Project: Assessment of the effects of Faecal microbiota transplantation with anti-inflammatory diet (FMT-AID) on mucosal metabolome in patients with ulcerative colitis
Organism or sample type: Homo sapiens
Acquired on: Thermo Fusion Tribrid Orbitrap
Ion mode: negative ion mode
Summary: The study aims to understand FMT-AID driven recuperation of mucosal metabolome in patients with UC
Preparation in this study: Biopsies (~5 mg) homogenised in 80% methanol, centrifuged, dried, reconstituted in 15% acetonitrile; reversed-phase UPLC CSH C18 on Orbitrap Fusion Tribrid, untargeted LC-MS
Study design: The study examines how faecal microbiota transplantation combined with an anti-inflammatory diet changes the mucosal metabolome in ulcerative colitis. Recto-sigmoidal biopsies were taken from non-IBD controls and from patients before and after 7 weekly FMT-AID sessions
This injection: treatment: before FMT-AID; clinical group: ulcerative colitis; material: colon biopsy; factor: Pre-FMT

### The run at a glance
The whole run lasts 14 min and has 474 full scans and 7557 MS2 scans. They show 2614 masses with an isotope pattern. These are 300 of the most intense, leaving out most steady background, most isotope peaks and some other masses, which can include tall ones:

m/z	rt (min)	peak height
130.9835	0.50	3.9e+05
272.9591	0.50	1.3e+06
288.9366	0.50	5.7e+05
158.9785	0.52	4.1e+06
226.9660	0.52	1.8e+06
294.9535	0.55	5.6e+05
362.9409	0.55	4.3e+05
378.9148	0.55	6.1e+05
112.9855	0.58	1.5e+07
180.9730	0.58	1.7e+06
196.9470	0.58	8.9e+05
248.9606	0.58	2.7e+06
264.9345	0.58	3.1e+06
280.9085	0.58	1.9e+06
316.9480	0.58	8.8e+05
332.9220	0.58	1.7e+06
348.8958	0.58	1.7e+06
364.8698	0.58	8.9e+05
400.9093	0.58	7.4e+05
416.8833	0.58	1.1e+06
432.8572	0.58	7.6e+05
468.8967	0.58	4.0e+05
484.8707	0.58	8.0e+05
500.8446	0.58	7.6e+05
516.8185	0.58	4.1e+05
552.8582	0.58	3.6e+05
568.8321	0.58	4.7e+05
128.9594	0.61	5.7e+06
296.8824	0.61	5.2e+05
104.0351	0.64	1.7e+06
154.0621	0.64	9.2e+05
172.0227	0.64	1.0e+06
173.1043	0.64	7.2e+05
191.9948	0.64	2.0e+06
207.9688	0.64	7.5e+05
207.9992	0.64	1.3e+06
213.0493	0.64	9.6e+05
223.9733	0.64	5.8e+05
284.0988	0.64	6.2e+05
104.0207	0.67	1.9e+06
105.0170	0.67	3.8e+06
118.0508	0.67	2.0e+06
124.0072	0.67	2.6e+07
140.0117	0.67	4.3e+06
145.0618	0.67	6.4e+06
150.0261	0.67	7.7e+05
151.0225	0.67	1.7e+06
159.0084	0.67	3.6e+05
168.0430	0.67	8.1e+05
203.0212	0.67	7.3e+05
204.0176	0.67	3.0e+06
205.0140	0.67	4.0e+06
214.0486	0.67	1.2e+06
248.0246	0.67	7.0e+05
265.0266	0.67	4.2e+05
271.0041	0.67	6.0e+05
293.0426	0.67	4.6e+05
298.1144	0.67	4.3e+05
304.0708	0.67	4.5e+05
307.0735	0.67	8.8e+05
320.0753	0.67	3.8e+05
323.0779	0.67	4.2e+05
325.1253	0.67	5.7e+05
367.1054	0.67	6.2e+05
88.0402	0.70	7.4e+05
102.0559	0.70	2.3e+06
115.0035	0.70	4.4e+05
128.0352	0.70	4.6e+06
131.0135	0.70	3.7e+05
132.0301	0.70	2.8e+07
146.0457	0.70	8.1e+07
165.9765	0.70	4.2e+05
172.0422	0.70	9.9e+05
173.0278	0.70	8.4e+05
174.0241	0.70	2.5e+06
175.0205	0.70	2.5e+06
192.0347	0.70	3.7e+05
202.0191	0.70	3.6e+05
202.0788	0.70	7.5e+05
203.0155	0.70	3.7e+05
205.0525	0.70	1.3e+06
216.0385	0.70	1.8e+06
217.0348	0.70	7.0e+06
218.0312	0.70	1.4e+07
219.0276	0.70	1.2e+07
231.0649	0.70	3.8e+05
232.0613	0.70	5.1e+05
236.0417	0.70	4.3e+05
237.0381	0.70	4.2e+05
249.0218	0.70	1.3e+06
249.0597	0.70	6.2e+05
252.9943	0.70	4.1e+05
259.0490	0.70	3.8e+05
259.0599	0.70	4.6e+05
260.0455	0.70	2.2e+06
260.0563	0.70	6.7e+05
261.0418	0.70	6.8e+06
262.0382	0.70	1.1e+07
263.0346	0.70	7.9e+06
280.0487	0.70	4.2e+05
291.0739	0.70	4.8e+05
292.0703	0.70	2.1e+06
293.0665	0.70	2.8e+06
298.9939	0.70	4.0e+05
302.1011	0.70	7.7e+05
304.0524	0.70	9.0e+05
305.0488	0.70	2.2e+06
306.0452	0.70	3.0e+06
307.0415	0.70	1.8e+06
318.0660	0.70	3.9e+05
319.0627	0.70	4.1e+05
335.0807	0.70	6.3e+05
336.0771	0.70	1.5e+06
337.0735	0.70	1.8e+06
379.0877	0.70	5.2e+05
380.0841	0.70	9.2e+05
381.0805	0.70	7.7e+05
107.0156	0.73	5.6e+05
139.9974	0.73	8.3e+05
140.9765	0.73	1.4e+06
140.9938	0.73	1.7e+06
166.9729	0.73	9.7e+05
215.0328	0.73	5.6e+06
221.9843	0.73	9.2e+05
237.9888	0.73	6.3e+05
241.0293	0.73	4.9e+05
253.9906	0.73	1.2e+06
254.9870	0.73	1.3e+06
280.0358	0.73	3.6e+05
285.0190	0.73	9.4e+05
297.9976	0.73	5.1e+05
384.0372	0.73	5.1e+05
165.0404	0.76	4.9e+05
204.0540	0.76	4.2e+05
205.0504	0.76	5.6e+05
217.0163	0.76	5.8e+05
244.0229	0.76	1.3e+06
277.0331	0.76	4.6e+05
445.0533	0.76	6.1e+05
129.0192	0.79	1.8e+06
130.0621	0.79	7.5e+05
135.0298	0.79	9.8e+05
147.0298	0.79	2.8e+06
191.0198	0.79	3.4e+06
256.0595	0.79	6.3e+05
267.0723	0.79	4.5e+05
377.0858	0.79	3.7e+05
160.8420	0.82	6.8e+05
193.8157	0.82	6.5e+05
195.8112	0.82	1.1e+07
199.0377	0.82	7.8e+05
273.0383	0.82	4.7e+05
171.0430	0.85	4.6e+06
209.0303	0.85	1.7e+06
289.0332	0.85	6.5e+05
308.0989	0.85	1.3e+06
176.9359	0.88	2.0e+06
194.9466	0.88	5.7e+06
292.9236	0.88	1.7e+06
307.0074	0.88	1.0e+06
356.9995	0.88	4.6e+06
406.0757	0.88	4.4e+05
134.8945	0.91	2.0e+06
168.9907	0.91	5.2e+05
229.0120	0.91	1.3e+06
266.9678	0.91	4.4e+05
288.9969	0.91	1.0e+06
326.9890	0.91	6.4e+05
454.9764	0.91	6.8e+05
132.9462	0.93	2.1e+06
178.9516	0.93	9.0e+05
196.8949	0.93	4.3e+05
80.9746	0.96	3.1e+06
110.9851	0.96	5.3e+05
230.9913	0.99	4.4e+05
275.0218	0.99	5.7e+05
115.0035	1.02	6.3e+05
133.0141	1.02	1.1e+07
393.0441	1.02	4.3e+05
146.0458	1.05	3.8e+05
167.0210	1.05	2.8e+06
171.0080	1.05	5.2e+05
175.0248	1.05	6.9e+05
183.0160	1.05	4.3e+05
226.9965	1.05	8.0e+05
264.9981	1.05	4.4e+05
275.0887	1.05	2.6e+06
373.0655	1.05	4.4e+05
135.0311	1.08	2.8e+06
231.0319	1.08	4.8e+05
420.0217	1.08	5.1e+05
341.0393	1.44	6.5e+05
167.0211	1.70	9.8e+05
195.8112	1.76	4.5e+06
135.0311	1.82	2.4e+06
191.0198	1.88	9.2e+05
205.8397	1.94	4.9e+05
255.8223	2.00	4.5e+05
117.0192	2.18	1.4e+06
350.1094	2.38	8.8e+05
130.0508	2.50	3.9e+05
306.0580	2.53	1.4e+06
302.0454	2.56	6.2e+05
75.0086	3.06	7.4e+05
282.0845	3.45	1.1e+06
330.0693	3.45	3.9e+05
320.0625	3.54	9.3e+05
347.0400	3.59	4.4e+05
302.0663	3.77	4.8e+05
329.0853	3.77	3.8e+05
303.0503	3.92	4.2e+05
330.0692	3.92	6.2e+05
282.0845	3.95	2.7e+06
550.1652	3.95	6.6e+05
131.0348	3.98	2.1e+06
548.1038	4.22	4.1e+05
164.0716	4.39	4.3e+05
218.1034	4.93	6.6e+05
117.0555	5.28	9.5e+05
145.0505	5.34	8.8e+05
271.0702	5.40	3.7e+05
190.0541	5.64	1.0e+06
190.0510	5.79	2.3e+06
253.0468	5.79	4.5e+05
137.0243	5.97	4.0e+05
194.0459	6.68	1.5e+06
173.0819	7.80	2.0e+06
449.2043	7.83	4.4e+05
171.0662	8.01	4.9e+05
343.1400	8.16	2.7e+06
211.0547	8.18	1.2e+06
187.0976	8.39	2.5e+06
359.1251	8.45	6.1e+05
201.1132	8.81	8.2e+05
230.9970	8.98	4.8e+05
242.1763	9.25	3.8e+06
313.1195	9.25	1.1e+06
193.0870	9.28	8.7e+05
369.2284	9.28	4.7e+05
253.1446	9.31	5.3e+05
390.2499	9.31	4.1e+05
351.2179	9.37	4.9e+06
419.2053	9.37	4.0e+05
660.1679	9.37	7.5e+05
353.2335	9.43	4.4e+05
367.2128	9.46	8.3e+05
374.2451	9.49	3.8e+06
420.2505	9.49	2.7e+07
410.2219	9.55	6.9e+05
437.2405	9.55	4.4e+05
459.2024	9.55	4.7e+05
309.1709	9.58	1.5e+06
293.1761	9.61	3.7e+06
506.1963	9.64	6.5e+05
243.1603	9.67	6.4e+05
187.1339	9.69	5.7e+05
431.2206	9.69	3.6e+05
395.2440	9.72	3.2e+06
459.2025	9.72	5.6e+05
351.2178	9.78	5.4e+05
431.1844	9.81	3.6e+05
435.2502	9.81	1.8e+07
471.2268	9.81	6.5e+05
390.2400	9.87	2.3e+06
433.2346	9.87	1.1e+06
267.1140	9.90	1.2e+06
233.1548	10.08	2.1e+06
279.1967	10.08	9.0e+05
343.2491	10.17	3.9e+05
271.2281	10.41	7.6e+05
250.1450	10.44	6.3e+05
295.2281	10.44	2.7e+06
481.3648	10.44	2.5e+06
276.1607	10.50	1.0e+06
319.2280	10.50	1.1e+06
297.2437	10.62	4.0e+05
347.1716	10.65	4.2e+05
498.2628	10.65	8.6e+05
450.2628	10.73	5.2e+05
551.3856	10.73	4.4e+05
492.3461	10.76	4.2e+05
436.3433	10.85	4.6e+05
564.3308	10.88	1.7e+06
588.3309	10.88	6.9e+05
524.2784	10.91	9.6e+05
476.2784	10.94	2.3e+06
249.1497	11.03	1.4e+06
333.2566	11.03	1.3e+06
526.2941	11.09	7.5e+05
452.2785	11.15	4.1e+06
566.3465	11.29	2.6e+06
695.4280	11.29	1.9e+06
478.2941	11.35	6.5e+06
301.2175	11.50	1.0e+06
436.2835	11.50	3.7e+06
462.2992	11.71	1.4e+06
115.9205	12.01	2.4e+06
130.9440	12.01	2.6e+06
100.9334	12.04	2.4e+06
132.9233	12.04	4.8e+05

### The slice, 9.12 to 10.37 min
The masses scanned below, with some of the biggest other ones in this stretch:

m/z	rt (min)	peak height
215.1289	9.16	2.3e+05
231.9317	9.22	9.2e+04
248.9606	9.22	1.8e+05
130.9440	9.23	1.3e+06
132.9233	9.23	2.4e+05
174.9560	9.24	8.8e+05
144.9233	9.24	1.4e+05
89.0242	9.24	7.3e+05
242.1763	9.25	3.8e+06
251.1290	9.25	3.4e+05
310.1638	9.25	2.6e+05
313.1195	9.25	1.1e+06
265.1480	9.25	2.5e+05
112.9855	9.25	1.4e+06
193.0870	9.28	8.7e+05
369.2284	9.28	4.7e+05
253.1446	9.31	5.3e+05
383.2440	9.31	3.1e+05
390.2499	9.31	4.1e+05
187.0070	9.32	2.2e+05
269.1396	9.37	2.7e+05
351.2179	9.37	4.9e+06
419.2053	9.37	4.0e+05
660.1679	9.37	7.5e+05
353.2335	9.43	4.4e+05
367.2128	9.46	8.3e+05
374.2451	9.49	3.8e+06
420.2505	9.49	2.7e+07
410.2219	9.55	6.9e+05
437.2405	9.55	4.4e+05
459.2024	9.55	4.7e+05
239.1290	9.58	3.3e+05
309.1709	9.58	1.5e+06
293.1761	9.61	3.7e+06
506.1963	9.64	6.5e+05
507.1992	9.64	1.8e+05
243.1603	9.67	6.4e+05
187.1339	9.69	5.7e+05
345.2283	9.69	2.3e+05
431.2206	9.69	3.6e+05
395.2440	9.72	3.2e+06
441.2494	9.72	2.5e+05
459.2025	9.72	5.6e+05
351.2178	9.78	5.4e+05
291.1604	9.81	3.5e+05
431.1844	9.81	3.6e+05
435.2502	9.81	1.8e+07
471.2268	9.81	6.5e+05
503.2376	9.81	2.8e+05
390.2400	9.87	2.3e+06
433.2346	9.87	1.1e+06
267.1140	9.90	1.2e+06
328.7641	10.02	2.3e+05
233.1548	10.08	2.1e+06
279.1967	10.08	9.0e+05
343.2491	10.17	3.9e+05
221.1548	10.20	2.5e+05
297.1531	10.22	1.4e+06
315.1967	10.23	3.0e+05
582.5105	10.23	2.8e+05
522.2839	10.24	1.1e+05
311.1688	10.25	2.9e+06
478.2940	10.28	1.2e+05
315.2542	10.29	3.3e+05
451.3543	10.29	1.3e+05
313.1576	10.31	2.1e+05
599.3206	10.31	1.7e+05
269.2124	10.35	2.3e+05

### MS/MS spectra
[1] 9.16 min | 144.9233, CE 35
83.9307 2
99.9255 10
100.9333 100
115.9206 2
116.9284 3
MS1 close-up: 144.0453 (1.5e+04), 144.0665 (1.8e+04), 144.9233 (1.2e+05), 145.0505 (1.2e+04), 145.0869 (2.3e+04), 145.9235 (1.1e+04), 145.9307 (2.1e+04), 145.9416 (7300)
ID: Likely inorganic or metal-containing ion.

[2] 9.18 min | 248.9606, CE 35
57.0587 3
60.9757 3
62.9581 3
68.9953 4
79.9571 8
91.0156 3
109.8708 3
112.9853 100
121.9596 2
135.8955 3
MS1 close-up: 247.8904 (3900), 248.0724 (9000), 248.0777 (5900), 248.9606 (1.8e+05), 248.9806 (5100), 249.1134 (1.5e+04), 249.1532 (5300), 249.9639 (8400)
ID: Likely inorganic or metal-containing ion. This scan alone may not settle the call.

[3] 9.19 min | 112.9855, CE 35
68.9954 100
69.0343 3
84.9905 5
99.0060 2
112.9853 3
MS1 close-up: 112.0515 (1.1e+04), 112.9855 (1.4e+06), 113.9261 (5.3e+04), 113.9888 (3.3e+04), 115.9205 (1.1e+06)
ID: [M-H]- of C2HF3O2, probably Trifluoroacetic acid, O=C(O)C(F)(F)F. Class: Carboxylic acids and derivatives.
Fragment ions:
- 68.9954 CF3- (loss of CO2)
- 84.9905 CF3O- (loss of CO)
- 112.9853 C2F3O2- precursor
Structure candidates for C2HF3O2 [M-H]-, most likely first:
- Trifluoroacetic acid, O=C(O)C(F)(F)F, p=0.81
- something else, p=0.19

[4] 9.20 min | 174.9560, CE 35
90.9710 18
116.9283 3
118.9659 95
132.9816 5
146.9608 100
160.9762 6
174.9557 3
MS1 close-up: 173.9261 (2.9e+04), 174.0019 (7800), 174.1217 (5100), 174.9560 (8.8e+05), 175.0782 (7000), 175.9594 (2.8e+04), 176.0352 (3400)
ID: Reads as calcium adduct ion (CaC3H3O6-).

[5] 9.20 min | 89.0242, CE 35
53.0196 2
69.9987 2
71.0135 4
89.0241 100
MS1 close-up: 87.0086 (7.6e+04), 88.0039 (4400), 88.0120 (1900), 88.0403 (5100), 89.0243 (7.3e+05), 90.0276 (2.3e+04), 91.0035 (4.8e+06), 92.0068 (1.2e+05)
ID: Tentative composition C3H5O3-.
Fragment ions:
- 71.0135 C3H3O2- (loss of H2O)
- 89.0241 C3H5O3- precursor
Structure candidates for C3H6O3 [M-H]-, most likely first:
- Dihydroxyacetone, O=C(CO)CO, p=0.11
- something else, p=0.89

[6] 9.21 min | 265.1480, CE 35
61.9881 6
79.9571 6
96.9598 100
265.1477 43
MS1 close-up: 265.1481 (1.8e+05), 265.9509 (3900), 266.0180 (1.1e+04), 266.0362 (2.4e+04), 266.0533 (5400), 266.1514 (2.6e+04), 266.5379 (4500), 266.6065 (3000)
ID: Likely Dodecyl sulfate, CCCCCCCCCCCCOS(=O)(=O)O or a close isomer (C12H26O4S, [M-H]-). Class: Organic sulfuric acids and derivatives.
Fragment ions:
- 96.9598 HO4S-
- 265.1477 C12H25O4S- precursor

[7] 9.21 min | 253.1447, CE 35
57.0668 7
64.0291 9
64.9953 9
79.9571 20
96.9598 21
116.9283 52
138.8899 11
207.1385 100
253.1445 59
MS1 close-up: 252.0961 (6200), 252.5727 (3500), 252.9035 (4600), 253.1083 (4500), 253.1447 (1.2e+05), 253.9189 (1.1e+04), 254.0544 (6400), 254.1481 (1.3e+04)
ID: Composition C14H21O4-; not identified further.

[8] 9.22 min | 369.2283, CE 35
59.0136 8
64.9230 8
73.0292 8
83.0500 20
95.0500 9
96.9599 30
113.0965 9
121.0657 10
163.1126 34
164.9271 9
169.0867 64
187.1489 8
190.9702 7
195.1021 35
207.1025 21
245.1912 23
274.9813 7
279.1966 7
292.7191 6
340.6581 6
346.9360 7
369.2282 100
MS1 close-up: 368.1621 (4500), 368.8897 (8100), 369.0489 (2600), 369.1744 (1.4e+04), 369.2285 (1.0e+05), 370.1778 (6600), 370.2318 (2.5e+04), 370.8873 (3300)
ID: Likely TXB2, CCCCCC(O)C=CC1OC(O)CC(O)C1CC=CCCCC(=O)O or a close isomer (C20H34O6, [M-H]-). Class: Fatty Acyls.
Fragment ions:
- 59.0136 C2H3O2-
- 73.0292 C3H5O2-
- 83.0500 C5H7O-
- 95.0500 C6H7O-
- 113.0965 C7H13O-
- 121.0657 C8H9O-
- 163.1126 C11H15O-
- 169.0867 C9H13O3-
- 187.1489 C14H19-
- 195.1021 C11H15O3-
- 207.1025 C12H15O3-
- 245.1912 C17H25O-
- 279.1966 C17H27O3- (loss of C3H6O3)
- 369.2282 C20H33O6- precursor
Structure candidates for C20H34O6 [M-H]-, most likely first:
- TXB2, CCCCCC(O)C=CC1OC(O)CC(O)C1CC=CCCCC(=O)O, p=0.48
- CCCCCC(O)C=CC1OC(CC=CCCCC(=O)O)C(O)CC1O, p=0.03
- something else, p=0.49

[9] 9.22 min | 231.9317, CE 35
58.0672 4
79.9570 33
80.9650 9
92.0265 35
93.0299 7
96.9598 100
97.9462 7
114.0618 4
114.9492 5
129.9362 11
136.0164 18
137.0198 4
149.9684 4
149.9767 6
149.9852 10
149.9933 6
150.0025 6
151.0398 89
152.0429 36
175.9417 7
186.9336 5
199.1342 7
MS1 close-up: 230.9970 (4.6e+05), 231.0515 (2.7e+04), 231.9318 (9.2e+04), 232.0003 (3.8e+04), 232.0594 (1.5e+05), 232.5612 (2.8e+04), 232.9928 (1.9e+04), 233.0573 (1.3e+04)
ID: Likely inorganic or metal-containing ion. This scan alone may not settle the call. The spectrum may be mixed.

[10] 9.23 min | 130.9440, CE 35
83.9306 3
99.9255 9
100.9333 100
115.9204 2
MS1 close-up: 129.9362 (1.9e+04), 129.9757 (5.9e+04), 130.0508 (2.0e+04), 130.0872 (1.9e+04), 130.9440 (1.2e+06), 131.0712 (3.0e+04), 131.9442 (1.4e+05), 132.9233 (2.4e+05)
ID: Likely inorganic or metal-containing ion.

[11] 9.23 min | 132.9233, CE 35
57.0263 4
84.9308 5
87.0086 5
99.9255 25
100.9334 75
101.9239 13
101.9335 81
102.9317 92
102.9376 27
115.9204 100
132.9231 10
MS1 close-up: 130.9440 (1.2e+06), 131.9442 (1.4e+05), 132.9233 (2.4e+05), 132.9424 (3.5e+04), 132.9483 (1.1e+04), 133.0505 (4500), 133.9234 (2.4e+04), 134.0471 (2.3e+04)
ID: Likely inorganic or metal-containing ion.

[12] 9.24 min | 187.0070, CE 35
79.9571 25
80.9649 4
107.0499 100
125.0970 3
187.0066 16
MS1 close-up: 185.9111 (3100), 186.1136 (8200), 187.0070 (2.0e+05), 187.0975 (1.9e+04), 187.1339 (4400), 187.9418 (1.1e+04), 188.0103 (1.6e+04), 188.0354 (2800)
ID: [M-H]- of C7H8O4S, probably p-Cresol sulfate, Cc1ccc(OS(=O)(=O)O)cc1. Class: Organic sulfuric acids and derivatives.
Fragment ions:
- 80.9649 HO3S-
- 107.0499 C7H7O- (piece *Oc1ccc(C)cc1)
- 187.0066 C7H7O4S- precursor
Structure candidates for C7H8O4S [M-H]-, most likely first:
- p-Cresol sulfate, Cc1ccc(OS(=O)(=O)O)cc1, p=0.74
- o-cresol sulfate, Cc1ccccc1OS(=O)(=O)O, p=0.05
- something else, p=0.21

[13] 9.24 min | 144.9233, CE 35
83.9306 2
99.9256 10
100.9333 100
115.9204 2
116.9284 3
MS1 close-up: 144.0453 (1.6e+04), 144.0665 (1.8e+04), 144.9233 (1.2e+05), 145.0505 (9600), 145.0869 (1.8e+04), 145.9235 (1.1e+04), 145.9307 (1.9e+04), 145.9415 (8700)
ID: Likely inorganic or metal-containing ion.

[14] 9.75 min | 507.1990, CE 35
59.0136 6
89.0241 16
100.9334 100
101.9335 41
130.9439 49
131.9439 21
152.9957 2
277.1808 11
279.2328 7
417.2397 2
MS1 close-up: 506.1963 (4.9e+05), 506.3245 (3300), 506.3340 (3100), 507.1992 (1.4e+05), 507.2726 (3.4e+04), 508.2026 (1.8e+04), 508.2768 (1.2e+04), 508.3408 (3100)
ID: Unknown.

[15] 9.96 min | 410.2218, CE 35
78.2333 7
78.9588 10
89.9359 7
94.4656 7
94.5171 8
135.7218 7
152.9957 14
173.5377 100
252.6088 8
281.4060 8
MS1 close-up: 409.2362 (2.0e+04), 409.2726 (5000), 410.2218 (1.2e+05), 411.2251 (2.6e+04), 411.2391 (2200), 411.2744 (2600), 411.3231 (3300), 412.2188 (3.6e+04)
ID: Tentative composition C21H33ClN3O3-. This ion alone may not settle the call. Some main peaks are unassigned, so the spectrum may be mixed.

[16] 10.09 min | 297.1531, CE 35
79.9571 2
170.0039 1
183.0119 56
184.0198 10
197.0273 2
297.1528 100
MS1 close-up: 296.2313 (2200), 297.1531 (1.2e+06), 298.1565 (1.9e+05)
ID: Ion C16H25O3S-, likely [M-H]- of C16H26O3S; structure open. Class: Benzene and substituted derivatives.
Fragment ions:
- 183.0119 C8H7O3S-
- 184.0198 C8H8O3S-•
- 197.0273 C9H9O3S-
- 297.1528 C16H25O3S- precursor
Structure candidates for C16H26O3S [M-H]-, most likely first:
- 4-decan-3-ylbenzenesulfonic acid, CCCCCCCC(CC)c1ccc(S(=O)(=O)O)cc1, p=0.19
- 4-decan-2-ylbenzenesulfonic acid, CCCCCCCCC(C)c1ccc(S(=O)(=O)O)cc1, p=0.07
- 4-decylbenzenesulfonic acid, CCCCCCCCCCc1ccc(S(=O)(=O)O)cc1, p=0.05
- 4-decan-5-ylbenzenesulfonic acid, CCCCCC(CCCC)c1ccc(S(=O)(=O)O)cc1, p=0.04
- C10-LAS, CCCCCCC(CCC)c1ccc(S(=O)(=O)O)cc1, p=0.04
- something else, p=0.61

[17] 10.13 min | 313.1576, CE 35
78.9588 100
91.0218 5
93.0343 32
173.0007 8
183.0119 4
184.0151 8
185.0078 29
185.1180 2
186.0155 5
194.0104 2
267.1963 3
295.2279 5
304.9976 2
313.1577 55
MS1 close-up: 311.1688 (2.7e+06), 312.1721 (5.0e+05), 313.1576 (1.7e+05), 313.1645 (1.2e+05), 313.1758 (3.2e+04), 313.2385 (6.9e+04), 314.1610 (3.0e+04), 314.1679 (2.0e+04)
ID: Ion C16H26O4P-, likely [M-H]- of C16H27O4P; structure open. Class: Organic phosphoric acids and derivatives.
Fragment ions:
- 78.9588 O3P-
- 93.0343 C6H5O-
- 173.0007 C6H6O4P-
- 313.1577 C16H26O4P- precursor
Structure candidates for C16H27O4P [M-H]-, most likely first:
- decyl phenyl hydrogen phosphate, CCCCCCCCCCOP(=O)(O)Oc1ccccc1, p=0.28
- 8-methylnonyl phenyl hydrogen phosphate, CC(C)CCCCCCCOP(=O)(O)Oc1ccccc1, p=0.28
- something else, p=0.44

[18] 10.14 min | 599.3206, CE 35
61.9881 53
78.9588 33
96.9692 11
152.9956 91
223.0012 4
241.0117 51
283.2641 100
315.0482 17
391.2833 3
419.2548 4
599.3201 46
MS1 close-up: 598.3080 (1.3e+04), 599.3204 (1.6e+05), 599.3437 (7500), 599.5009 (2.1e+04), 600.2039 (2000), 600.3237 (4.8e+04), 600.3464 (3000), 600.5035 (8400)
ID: [M-H]- of LPI 18:0, C27H53O12P (rule-based lipid annotation). The spectrum gives chain length, not branching or attachment site.
Fragment ions:
- 78.9588 O3P-
- 96.9692 H2O4P-
- 152.9956 C3H6O5P-
- 241.0117 C6H10O8P-
- 283.2641 C18H35O2-
- 315.0482 C9H16O10P-
- 599.3201 C27H52O12P- precursor

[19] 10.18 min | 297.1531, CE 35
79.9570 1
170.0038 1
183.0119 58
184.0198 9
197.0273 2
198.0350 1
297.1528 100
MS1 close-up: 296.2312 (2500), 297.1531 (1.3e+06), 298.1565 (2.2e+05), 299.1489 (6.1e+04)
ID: Ion C16H25O3S-, likely [M-H]- of C16H26O3S; structure open. Class: Benzene and substituted derivatives.
Fragment ions:
- 183.0119 C8H7O3S-
- 184.0198 C8H8O3S-•
- 297.1528 C16H25O3S- precursor
Structure candidates for C16H26O3S [M-H]-, most likely first:
- 4-decan-3-ylbenzenesulfonic acid, CCCCCCCC(CC)c1ccc(S(=O)(=O)O)cc1, p=0.19
- 4-decan-2-ylbenzenesulfonic acid, CCCCCCCCC(C)c1ccc(S(=O)(=O)O)cc1, p=0.07
- 4-decylbenzenesulfonic acid, CCCCCCCCCCc1ccc(S(=O)(=O)O)cc1, p=0.05
- 4-decan-5-ylbenzenesulfonic acid, CCCCCC(CCCC)c1ccc(S(=O)(=O)O)cc1, p=0.04
- C10-LAS, CCCCCCC(CCC)c1ccc(S(=O)(=O)O)cc1, p=0.04
- something else, p=0.61

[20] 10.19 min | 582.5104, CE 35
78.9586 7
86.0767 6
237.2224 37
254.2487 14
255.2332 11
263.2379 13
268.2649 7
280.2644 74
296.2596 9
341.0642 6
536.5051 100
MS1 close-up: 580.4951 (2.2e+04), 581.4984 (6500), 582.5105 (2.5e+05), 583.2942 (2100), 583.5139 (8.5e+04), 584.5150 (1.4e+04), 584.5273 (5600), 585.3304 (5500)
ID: Composition C35H68NO5-; not identified further. Class: Sphingolipids.
Fragment ions:
- 237.2224 C16H29O-
- 254.2487 C16H32NO-
- 255.2332 C16H31O2-
- 263.2379 C18H31O-
- 268.2649 C17H34NO-
- 280.2644 C18H34NO-
- 296.2596 C18H34NO2-
- 536.5051 C34H66NO3- (loss of CH2O2)

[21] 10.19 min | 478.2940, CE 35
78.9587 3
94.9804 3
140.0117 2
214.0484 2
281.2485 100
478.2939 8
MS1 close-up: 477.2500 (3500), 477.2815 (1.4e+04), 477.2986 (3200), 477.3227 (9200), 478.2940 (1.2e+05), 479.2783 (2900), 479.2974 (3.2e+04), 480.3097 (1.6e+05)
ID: Level 3: LPE 18:1 | C23H46NO7P | [M-H]-.
Fragment ions:
- 281.2485 C18H33O2-
- 478.2939 C23H45NO7P- precursor

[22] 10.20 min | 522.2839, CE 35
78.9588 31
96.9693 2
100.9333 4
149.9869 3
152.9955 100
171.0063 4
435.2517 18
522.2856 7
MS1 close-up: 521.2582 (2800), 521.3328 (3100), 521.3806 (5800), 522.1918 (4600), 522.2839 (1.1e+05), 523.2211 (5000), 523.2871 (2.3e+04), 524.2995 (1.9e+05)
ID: Composition C24H45NO9P-; not identified further. Class: Glycerophospholipids.
Fragment ions:
- 78.9588 O3P-
- 152.9955 C3H6O5P-
- 435.2517 C21H40O7P- (loss of C3H5NO2)
- 522.2856 C24H45NO9P- precursor

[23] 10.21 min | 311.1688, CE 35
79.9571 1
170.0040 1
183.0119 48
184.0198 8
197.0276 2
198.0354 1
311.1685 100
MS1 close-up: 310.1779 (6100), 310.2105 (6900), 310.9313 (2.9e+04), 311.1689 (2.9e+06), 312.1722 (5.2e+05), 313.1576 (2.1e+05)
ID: Ion C17H27O3S-, likely [M-H]- of C17H28O3S; structure open. Class: Benzene and substituted derivatives.
Fragment ions:
- 183.0119 C8H7O3S-
- 184.0198 C8H8O3S-•
- 197.0276 C9H9O3S-
- 311.1685 C17H27O3S- precursor
Structure candidates for C17H28O3S [M-H]-, most likely first:
- 4-undecan-3-ylbenzenesulfonic acid, CCCCCCCCC(CC)c1ccc(S(=O)(=O)O)cc1, p=0.13
- 4-undecan-6-ylbenzenesulfonic acid, CCCCCC(CCCCC)c1ccc(S(=O)(=O)O)cc1, p=0.11
- C11-LAS, CCCCCCC(CCCC)c1ccc(S(=O)(=O)O)cc1, p=0.07
- 4-undecan-2-ylbenzenesulfonic acid, CCCCCCCCCC(C)c1ccc(S(=O)(=O)O)cc1, p=0.07
- something else, p=0.62

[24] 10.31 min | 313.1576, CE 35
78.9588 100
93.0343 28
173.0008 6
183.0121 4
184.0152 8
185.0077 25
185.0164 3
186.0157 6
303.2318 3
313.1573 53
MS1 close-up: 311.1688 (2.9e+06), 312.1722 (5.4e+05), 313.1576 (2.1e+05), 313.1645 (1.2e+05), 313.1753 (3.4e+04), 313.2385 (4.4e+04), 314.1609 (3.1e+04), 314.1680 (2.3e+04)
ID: Tentatively decyl phenyl hydrogen phosphate, CCCCCCCCCCOP(=O)(O)Oc1ccccc1 or a related isomer (C16H27O4P, [M-H]-). Class: Organic phosphoric acids and derivatives. The spectrum may be mixed.
Fragment ions:
- 78.9588 O3P-
- 93.0343 C6H5O-
- 173.0008 C6H6O4P-
- 313.1573 C16H26O4P- precursor
Structure candidates for C16H27O4P [M-H]-, most likely first:
- decyl phenyl hydrogen phosphate, CCCCCCCCCCOP(=O)(O)Oc1ccccc1, p=0.29
- 8-methylnonyl phenyl hydrogen phosphate, CC(C)CCCCCCCOP(=O)(O)Oc1ccccc1, p=0.29
- something else, p=0.42

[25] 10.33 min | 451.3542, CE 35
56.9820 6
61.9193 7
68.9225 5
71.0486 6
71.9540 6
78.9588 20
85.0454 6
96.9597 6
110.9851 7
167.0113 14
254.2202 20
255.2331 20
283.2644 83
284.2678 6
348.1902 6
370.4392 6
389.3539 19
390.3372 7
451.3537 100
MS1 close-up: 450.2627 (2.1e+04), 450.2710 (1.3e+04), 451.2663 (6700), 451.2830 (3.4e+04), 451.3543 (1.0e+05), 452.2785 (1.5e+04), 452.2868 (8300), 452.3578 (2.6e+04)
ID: Ranked ion formulas (unconfirmed): C26H47N2O4- 0.66. The first would be C26H48N2O4 as [M-H]-. If C26H47N2O4-: fragments: 390.3372 C25H44NO2-, 389.3539 C25H45N2O-, 283.2644 C18H35O2-, 255.2331 C16H31O2-.

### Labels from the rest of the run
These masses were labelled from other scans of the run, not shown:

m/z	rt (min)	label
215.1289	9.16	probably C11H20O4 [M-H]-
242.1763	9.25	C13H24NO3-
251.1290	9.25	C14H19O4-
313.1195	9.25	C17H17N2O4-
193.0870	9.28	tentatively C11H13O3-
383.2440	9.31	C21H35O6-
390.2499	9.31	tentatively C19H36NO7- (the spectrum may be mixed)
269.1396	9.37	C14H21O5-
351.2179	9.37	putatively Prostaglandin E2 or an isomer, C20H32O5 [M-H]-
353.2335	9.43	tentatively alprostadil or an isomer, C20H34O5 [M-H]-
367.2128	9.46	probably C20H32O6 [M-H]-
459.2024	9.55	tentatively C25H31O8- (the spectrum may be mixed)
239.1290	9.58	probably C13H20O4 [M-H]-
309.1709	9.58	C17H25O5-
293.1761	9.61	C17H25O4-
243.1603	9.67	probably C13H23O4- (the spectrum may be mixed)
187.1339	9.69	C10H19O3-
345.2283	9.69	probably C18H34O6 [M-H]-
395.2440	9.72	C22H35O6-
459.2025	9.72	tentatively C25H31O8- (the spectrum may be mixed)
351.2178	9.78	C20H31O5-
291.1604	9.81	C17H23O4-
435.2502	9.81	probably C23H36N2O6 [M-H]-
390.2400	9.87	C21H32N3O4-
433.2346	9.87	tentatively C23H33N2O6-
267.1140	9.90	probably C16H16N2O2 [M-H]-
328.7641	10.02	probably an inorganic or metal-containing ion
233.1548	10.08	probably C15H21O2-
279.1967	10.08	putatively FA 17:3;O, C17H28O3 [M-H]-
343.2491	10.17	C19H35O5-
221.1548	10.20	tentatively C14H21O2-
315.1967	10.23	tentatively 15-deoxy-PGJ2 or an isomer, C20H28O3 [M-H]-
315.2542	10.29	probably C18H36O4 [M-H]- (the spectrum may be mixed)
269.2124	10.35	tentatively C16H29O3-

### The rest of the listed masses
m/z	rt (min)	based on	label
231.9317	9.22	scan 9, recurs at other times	probably an inorganic or metal-containing ion (perhaps background, or a peak's tail)
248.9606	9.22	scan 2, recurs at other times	probably an inorganic or metal-containing ion (perhaps background, or a peak's tail)
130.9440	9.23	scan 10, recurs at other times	probably an inorganic or metal-containing ion (perhaps background, or a peak's tail)
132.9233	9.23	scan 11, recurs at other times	probably an inorganic or metal-containing ion (perhaps background, or a peak's tail)
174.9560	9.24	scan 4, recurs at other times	probably a calcium adduct ion (perhaps background, or a peak's tail)
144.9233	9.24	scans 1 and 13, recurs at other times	probably an inorganic or metal-containing ion (perhaps background, or a peak's tail)
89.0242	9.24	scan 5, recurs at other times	tentatively C3H5O3- (perhaps background, or a peak's tail)
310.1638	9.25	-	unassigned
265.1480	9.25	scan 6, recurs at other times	likely Dodecyl sulfate or an isomer, C12H26O4S [M-H]-, usually a lab contaminant (perhaps background, or a peak's tail)
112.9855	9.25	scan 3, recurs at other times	likely Trifluoroacetic acid, C2HF3O2 [M-H]-, usually a lab contaminant (perhaps background, or a peak's tail)
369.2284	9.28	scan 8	likely TXB2 or an isomer, C20H34O6 [M-H]-
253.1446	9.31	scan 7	probably C14H21O4-
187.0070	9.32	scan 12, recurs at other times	likely p-Cresol sulfate, C7H8O4S [M-H]- (perhaps background, or a peak's tail)
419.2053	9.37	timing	probably [M-H+HCOONa]- of the molecule that gives 351.2179 (putatively Prostaglandin E2 or an isomer)
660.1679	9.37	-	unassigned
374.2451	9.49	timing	probably [M-H]- of the molecule that gives 410.2219 (tentatively C21H33N3O3)
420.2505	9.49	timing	probably [M+HCOO]- of the molecule that gives 410.2219 (tentatively C21H33N3O3)
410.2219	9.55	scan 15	tentatively C21H33ClN3O3- (the spectrum may be mixed), which with 374.2451, 420.2505 and 437.2405 fits [M+Cl]- of C21H33N3O3
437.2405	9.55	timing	probably [M+NO3]- of the molecule that gives 410.2219 (tentatively C21H33N3O3)
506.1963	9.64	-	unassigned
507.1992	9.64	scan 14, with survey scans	probably an isotope peak of 506.1963
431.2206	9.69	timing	probably [M+Cl]- of the molecule that gives 395.2440 (C22H36O6)
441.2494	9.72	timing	probably [M+HCOO]- of the molecule that gives 395.2440 (C22H36O6)
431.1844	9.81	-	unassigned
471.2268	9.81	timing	probably [M+Cl]- of the molecule that gives 435.2502 (C23H36N2O6)
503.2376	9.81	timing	probably [M-H+HCOONa]- of the molecule that gives 435.2502 (C23H36N2O6)
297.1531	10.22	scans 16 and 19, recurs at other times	probably C16H26O3S [M-H]- (perhaps background, or a peak's tail)
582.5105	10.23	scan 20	C35H68NO5-
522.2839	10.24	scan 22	C24H45NO9P-
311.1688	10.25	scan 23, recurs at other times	probably C17H28O3S [M-H]- (perhaps background, or a peak's tail)
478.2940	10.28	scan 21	LPE 18:1, C23H46NO7P [M-H]-
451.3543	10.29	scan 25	unassigned
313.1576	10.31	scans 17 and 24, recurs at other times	tentatively decyl phenyl hydrogen phosphate or an isomer, C16H27O4P [M-H]- (the spectrum may be mixed) (perhaps background, or a peak's tail)
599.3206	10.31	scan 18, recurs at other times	LPI 18:0, C27H53O12P [M-H]- (perhaps background, or a peak's tail)

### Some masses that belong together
- At 9.37 min, 2 masses probably come from one molecule, putatively Prostaglandin E2 or an isomer (C20H32O5): 351.2179 [M-H]- and 419.2053 [M-H+HCOONa]-.
- At 9.55 min, 4 masses probably come from one molecule, C21H33N3O3: 410.2219 [M+Cl]-, 374.2451 [M-H]-, 420.2505 [M+HCOO]- and 437.2405 [M+NO3]-.
- At 9.72 min, 3 masses probably come from one molecule, C22H36O6: 395.2440 [M-H]-, 441.2494 [M+HCOO]- and 431.2206 [M+Cl]-.
- At 9.81 min, 3 masses probably come from one molecule, C23H36N2O6: 435.2502 [M-H]-, 471.2268 [M+Cl]- and 503.2376 [M-H+HCOONa]-.